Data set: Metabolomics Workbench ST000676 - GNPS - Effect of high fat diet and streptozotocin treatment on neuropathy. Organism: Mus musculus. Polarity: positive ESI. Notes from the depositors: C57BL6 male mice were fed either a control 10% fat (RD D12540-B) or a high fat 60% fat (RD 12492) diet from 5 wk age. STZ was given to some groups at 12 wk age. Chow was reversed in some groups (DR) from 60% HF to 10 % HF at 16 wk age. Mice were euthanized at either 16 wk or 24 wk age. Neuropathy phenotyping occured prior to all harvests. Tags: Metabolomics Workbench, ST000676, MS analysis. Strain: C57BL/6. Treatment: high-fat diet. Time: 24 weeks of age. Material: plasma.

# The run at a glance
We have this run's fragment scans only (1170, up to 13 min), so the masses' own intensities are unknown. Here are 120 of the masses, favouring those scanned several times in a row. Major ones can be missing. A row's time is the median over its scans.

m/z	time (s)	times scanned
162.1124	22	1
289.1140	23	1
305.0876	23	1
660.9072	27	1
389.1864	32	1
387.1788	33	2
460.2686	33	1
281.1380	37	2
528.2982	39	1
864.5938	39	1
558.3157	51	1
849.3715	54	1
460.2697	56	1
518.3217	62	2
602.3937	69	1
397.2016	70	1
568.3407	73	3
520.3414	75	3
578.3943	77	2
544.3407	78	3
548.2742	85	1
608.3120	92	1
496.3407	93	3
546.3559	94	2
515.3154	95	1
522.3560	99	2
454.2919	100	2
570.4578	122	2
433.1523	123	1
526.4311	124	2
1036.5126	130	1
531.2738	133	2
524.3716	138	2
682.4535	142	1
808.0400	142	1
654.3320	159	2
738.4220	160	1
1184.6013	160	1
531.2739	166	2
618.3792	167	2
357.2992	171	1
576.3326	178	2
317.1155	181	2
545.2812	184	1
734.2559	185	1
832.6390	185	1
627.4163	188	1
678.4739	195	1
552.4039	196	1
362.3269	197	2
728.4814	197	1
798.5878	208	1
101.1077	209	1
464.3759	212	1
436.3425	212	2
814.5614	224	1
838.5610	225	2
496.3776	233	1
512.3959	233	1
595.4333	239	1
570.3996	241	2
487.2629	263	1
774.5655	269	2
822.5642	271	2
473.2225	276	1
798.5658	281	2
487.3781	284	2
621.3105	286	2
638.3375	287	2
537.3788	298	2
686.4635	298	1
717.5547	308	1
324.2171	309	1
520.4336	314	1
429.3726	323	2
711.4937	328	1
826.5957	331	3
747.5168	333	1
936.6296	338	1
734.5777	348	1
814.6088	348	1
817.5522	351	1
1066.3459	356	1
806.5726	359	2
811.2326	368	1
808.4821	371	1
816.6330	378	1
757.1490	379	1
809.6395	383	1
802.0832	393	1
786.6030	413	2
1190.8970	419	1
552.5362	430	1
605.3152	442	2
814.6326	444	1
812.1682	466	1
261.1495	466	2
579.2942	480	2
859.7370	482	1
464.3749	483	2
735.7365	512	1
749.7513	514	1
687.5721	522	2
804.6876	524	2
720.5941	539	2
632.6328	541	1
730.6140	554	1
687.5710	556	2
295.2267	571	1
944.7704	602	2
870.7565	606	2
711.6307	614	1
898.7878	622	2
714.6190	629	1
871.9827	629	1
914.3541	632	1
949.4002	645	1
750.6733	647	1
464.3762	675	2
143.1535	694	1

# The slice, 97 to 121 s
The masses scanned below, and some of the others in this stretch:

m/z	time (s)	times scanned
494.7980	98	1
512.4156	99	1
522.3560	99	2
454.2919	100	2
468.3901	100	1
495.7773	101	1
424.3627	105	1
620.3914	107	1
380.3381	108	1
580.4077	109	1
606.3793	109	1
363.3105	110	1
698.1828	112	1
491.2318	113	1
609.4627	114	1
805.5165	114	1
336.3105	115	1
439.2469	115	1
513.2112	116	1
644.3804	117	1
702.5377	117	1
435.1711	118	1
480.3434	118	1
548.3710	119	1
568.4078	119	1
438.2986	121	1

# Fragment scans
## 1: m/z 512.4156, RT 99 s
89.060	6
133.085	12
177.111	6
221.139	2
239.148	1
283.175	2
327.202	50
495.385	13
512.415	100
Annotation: C26H58NO8+; most likely C26H54O8 as [M+NH4]+. No structure assigned. (p = 0.97). Likely class: Organooxygen compounds.
Peak assignments:
  m/z 89.060 C4H9O2+
  m/z 133.085 C6H13O3+
  m/z 177.111 C8H17O4+
  m/z 327.202 C14H31O8+ (C12H27N lost)
  m/z 512.415 C26H58NO8+ (precursor)
Structure candidates for C26H54O8 [M+NH4]+, most likely first:
  Dodecylheptaglycol, CCCCCCCCCCCCOCCOCCOCCOCCOCCOCCOCCO, p=0.18
  CCCCCCCCCCC(C)OCCOCCOCCOCCOCCOCCOCCO (in silico), p=0.07
  CCCCCCCC(CCCC)OCCOCCOCCOCCOCCOCCOCCO, p=0.06
  something else, p=0.69

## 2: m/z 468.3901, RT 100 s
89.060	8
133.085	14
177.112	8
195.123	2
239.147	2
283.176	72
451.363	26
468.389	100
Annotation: C24H54NO7+; most likely C24H50O7 as [M+NH4]+. No structure assigned. (p = 0.98). Likely class: Organooxygen compounds.
Peak assignments:
  m/z 283.176 C12H27O7+ (C12H27N lost)
  m/z 451.363 C24H51O7+ (NH3 lost)
  m/z 468.389 C24H54NO7+ (precursor)
Structure candidates for C24H50O7 [M+NH4]+, most likely first:
  Hexaethylene glycol monododecyl ether, CCCCCCCCCCCCOCCOCCOCCOCCOCCOCCO, p=0.45
  CCCCCCCCCCC(C)OCCOCCOCCOCCOCCOCCO (in silico), p=0.04
  CCCCCCCC(CCCC)OCCOCCOCCOCCOCCOCCO, p=0.03
  something else, p=0.48

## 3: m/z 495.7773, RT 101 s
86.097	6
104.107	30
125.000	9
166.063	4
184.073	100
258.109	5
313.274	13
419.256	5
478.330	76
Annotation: Low-mass fragments fit 104.107 C5H14NO+, 86.097 C5H12N+. Commonly read as 104.107 (choline), though other structures fit.

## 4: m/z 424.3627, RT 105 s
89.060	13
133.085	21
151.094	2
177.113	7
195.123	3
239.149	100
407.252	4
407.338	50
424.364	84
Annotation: [M+NH4]+ of C22H46O6; probably Laureth-5, CCCCCCCCCCCCOCCOCCOCCOCCOCCO or a near isomer. (p = 0.78). Likely class: Organooxygen compounds.
Peak assignments:
  m/z 239.149 C10H23O6+ (C12H27N lost)
  m/z 407.338 C22H47O6+ (NH3 lost)
  m/z 424.364 C22H50NO6+ (precursor)

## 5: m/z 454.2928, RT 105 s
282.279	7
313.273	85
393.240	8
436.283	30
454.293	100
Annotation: Fragments are those of a lysophosphatidylethanolamine. Mass fits LPE 16:0, C21H44NO7P, as [M+H]+. The spectrum gives chain length, not branching or attachment site.
Peak assignments:
  m/z 282.279 C18H36NO+ (C3H9O6P lost)
  m/z 313.273 C19H37O3+ (C2H8NO4P lost)
  m/z 393.240 C19H38O6P+ (C2H7NO lost)
  m/z 436.283 C21H43NO6P+ (H2O lost)
  m/z 454.293 C21H45NO7P+ (precursor)

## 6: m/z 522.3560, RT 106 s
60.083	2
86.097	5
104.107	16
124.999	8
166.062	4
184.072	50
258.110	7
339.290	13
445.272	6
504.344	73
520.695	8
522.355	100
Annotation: Level 3: LPC 18:1 | C26H52NO7P | [M+H]+. The chain is known only by its carbons and double bonds.
Peak assignments:
  m/z 86.097 C5H12N+
  m/z 104.107 C5H14NO+
  m/z 124.999 C2H6O4P+
  m/z 166.062 C5H13NO3P+
  m/z 184.072 C5H15NO4P+
  m/z 258.110 C8H21NO6P+
  m/z 339.290 C21H39O3+ (C5H14NO4P lost)
  m/z 445.272 C23H42O6P+
  m/z 504.344 C26H51NO6P+ (H2O lost)
  m/z 522.355 C26H53NO7P+ (precursor)

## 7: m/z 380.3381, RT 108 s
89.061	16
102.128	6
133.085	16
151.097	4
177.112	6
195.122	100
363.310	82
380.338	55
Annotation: [M+NH4]+ of C20H42O5; probably 3,6,9,12-Tetraoxatetracosan-1-ol, CCCCCCCCCCCCOCCOCCOCCOCCO or a near isomer. (p = 0.79). Likely class: Organooxygen compounds.
Peak assignments:
  m/z 151.097 C6H15O4+
  m/z 195.122 C8H19O5+ (C12H27N lost)
  m/z 363.310 C20H43O5+ (NH3 lost)
  m/z 380.338 C20H46NO5+ (precursor)

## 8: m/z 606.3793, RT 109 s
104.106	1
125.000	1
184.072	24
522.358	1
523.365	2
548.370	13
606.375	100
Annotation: Formula candidates: C37H52NO6+, score 0.53; C30H57NO9P+, score 0.26.

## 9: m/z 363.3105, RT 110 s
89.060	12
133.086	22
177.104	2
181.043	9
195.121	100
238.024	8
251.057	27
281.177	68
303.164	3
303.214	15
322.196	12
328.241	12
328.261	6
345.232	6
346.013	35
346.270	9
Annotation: Elutes with scan 7, and the two masses fit one molecule, C20H42O5, as [M+NH4]+ there and [M+H]+ here. From this scan alone: Low-mass fragments fit 133.086 C6H13O3+, 89.060 C4H9O2+. Commonly read as 133.086 (polyethylene glycol unit), though other structures fit.

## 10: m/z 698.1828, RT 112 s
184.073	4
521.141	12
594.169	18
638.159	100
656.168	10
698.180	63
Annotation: Mass differences fit C2H2O to 656.168, C2H4O2 to 638.159.

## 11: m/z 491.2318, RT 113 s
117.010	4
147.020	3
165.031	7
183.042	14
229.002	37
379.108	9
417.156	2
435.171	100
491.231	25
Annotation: Tentative composition C23H41O7P2+. (p = 0.59). Likely class: Benzene and substituted derivatives.
Peak assignments:
  m/z 165.031 C5H10O4P+
  m/z 229.002 C5H11O6P2+
  m/z 379.108 C15H25O7P2+ (C8H16 lost)
  m/z 435.171 C19H33O7P2+ (C4H8 lost)
  m/z 491.231 C23H41O7P2+ (precursor)

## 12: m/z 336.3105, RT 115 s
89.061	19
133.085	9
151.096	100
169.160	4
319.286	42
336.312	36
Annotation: [M+NH4]+ of C18H38O4; a weak lead is Triethylene Glycol Monododecyl Ether, CCCCCCCCCCCCOCCOCCOCCO or something close to it. (p = 0.65). Likely class: Organooxygen compounds. A better scan would help confirm this.
Peak assignments:
  m/z 151.096 C6H15O4+ (C12H27N lost)
  m/z 336.312 C18H42NO4+ (precursor)

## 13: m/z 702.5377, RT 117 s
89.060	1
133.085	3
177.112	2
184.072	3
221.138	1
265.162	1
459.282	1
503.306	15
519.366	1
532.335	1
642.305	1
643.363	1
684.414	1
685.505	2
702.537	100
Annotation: Tentative composition C35H76NO12+. (p = 0.64).
Peak assignments:
  m/z 89.060 C4H9O2+
  m/z 133.085 C6H13O3+
  m/z 177.112 C8H17O4+
  m/z 221.138 C10H21O5+
  m/z 459.282 C20H43O11+
  m/z 503.306 C22H47O12+ (C13H29N lost)
  m/z 685.505 C35H73O12+ (NH3 lost)
  m/z 702.537 C35H76NO12+ (precursor)
Structure candidates for C35H72O12 [M+NH4]+, most likely first:
  CCCCCCCCCCCCCOCCOCCOCCOCCOCCOCCOCCOCCOCCOCCOCCO, p=0.13
  CCCCCCCCCCCC(C)OCCOCCOCCOCCOCCOCCOCCOCCOCCOCCOCCO (in silico), p=0.08
  something else, p=0.79

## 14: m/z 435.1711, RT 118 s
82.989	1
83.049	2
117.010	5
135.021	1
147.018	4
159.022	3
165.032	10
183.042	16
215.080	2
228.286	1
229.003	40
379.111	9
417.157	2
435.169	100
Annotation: C19H33O7P2+; most likely C19H32O7P2 as [M+H]+. No structure assigned. (p = 0.81).
Peak assignments:
  m/z 229.003 C5H11O6P2+
  m/z 417.157 C19H31O6P2+ (H2O lost)
  m/z 435.169 C19H33O7P2+ (precursor)
Structure candidates for C19H32O7P2 [M+H]+, most likely first:
  CC(C)(C)c1ccc(OP2OCC(CO)(COP(O)O)CO2)c(C(C)(C)C)c1 (in silico), p=0.18
  something else, p=0.82

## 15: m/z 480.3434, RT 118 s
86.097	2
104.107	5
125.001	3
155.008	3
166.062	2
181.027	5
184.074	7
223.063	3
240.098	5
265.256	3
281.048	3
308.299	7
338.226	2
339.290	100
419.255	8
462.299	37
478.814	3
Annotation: Composition C24H51NO6P+; not identified further. (p = 0.93). Likely class: Glycerophospholipids. A better scan would help confirm this.
Peak assignments:
  m/z 104.107 C5H14NO+
  m/z 181.027 C5H10O5P+
  m/z 240.098 C8H19NO5P+
  m/z 339.290 C21H39O3+

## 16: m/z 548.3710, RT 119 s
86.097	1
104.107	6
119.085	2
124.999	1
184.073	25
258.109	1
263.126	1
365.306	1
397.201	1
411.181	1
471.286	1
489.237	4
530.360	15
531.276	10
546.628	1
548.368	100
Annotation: lysophosphatidylcholine; LPC 20:2; C28H54NO7P; [M+H]+.
Peak assignments:
  m/z 104.107 C5H14NO+
  m/z 119.085 C9H11+
  m/z 124.999 C2H6O4P+
  m/z 184.073 C5H15NO4P+
  m/z 258.109 C8H21NO6P+
  m/z 365.306 C23H41O3+ (C5H14NO4P lost)
  m/z 530.360 C28H53NO6P+ (H2O lost)
  m/z 548.368 C28H55NO7P+ (precursor)

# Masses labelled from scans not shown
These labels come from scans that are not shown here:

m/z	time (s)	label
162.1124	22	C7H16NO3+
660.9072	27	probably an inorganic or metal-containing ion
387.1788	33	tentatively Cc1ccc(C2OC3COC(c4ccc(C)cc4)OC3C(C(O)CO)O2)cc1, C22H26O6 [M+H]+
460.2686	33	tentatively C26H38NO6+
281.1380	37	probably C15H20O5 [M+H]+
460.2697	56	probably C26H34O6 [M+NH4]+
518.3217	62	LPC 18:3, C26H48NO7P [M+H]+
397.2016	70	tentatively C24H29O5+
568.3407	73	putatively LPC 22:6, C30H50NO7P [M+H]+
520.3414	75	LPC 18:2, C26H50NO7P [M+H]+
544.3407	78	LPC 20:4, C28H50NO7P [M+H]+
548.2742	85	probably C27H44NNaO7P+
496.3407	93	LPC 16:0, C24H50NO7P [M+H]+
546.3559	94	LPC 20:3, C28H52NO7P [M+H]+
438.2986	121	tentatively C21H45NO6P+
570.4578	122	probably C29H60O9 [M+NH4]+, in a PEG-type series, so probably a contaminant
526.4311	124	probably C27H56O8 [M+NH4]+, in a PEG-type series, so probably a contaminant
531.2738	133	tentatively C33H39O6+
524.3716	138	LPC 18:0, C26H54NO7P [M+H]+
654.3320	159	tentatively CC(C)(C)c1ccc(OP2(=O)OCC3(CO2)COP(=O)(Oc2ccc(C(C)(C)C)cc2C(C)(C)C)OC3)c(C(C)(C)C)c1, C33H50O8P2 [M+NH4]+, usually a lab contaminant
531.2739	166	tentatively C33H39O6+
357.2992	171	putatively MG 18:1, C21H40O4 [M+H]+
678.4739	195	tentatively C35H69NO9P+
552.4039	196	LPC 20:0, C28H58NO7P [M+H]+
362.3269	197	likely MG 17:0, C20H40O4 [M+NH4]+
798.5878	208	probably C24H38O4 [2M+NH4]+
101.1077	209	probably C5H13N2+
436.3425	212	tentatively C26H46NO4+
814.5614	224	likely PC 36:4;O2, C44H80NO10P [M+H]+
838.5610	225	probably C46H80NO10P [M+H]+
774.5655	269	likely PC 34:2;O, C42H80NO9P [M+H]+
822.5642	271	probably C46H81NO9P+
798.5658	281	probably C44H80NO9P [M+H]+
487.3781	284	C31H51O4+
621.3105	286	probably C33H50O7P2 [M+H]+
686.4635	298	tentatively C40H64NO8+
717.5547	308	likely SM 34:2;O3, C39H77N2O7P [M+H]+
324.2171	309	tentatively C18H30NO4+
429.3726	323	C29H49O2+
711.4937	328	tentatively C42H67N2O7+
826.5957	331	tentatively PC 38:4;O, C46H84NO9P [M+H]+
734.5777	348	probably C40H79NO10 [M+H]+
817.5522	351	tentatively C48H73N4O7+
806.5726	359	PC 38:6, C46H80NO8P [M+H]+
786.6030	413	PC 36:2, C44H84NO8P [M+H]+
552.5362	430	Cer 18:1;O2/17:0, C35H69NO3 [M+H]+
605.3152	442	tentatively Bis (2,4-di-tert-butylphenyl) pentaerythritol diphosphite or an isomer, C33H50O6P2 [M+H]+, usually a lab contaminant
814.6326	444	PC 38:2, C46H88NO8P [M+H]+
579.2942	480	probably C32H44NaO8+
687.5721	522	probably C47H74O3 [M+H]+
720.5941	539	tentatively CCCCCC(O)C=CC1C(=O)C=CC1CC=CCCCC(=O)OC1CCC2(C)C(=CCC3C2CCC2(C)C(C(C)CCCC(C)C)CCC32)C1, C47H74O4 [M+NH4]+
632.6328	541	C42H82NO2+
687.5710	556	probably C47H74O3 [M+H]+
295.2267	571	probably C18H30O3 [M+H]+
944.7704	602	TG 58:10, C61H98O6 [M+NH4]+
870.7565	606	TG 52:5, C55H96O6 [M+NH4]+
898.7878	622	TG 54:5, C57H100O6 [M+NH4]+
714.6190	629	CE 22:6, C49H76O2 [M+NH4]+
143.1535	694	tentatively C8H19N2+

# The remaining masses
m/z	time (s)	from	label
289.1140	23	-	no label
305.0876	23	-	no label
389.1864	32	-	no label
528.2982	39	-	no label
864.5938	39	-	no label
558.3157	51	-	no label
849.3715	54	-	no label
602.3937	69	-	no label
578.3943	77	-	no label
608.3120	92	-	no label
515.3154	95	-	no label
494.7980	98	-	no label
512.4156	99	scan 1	probably C26H54O8 [M+NH4]+, in a PEG-type series, so probably a contaminant
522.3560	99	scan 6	LPC 18:1, C26H52NO7P [M+H]+
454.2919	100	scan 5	LPE 16:0, C21H44NO7P [M+H]+
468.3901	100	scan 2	probably C24H50O7 [M+NH4]+, in a PEG-type series, so probably a contaminant
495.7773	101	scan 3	no label
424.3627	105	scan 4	likely Laureth-5 or an isomer, C22H46O6 [M+NH4]+, usually a lab contaminant
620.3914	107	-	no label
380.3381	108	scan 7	likely 3,6,9,12-Tetraoxatetracosan-1-ol or an isomer, C20H42O5 [M+NH4]+, usually a lab contaminant
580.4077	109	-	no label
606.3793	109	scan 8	no label
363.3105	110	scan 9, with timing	probably [M+H]+ of the molecule that gives 380.3381 (likely 3,6,9,12-Tetraoxatetracosan-1-ol or an isomer), usually a lab contaminant
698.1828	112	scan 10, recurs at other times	no label (perhaps background, or a peak's tail)
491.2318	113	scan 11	tentatively C23H41O7P2+
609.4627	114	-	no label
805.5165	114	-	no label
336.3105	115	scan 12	tentatively Triethylene Glycol Monododecyl Ether or an isomer, C18H38O4 [M+NH4]+, usually a lab contaminant
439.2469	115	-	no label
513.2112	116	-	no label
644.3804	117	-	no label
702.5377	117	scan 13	tentatively C35H76NO12+
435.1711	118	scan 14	probably C19H32O7P2 [M+H]+
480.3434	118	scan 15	probably C24H51NO6P+
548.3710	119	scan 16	LPC 20:2, C28H54NO7P [M+H]+
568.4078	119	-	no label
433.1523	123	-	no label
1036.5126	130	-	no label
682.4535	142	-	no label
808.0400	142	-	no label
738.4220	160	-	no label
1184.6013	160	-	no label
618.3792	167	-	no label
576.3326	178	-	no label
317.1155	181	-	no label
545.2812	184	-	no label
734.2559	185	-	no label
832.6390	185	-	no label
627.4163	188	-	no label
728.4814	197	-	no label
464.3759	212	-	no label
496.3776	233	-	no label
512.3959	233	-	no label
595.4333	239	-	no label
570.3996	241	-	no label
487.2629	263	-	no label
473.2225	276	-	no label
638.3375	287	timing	probably [M+NH4]+ of the molecule that gives 621.3105 (C33H50O7P2)
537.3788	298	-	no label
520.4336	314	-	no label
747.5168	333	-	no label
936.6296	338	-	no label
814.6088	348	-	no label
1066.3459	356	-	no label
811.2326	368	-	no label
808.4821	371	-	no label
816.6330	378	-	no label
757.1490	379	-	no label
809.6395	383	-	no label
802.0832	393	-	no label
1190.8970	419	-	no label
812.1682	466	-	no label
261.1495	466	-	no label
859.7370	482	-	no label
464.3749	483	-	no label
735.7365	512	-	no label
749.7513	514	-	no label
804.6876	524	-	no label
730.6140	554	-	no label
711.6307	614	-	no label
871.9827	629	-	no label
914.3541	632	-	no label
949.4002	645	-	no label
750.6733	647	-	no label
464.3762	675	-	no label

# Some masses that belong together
- At 108 s, 2 masses probably come from one molecule, likely 3,6,9,12-Tetraoxatetracosan-1-ol or an isomer (C20H42O5), usually a lab contaminant: 380.3381 [M+NH4]+ and 363.3105 [M+H]+.
- At 286 s, 2 masses probably come from one molecule, C33H50O7P2: 621.3105 [M+H]+ and 638.3375 [M+NH4]+.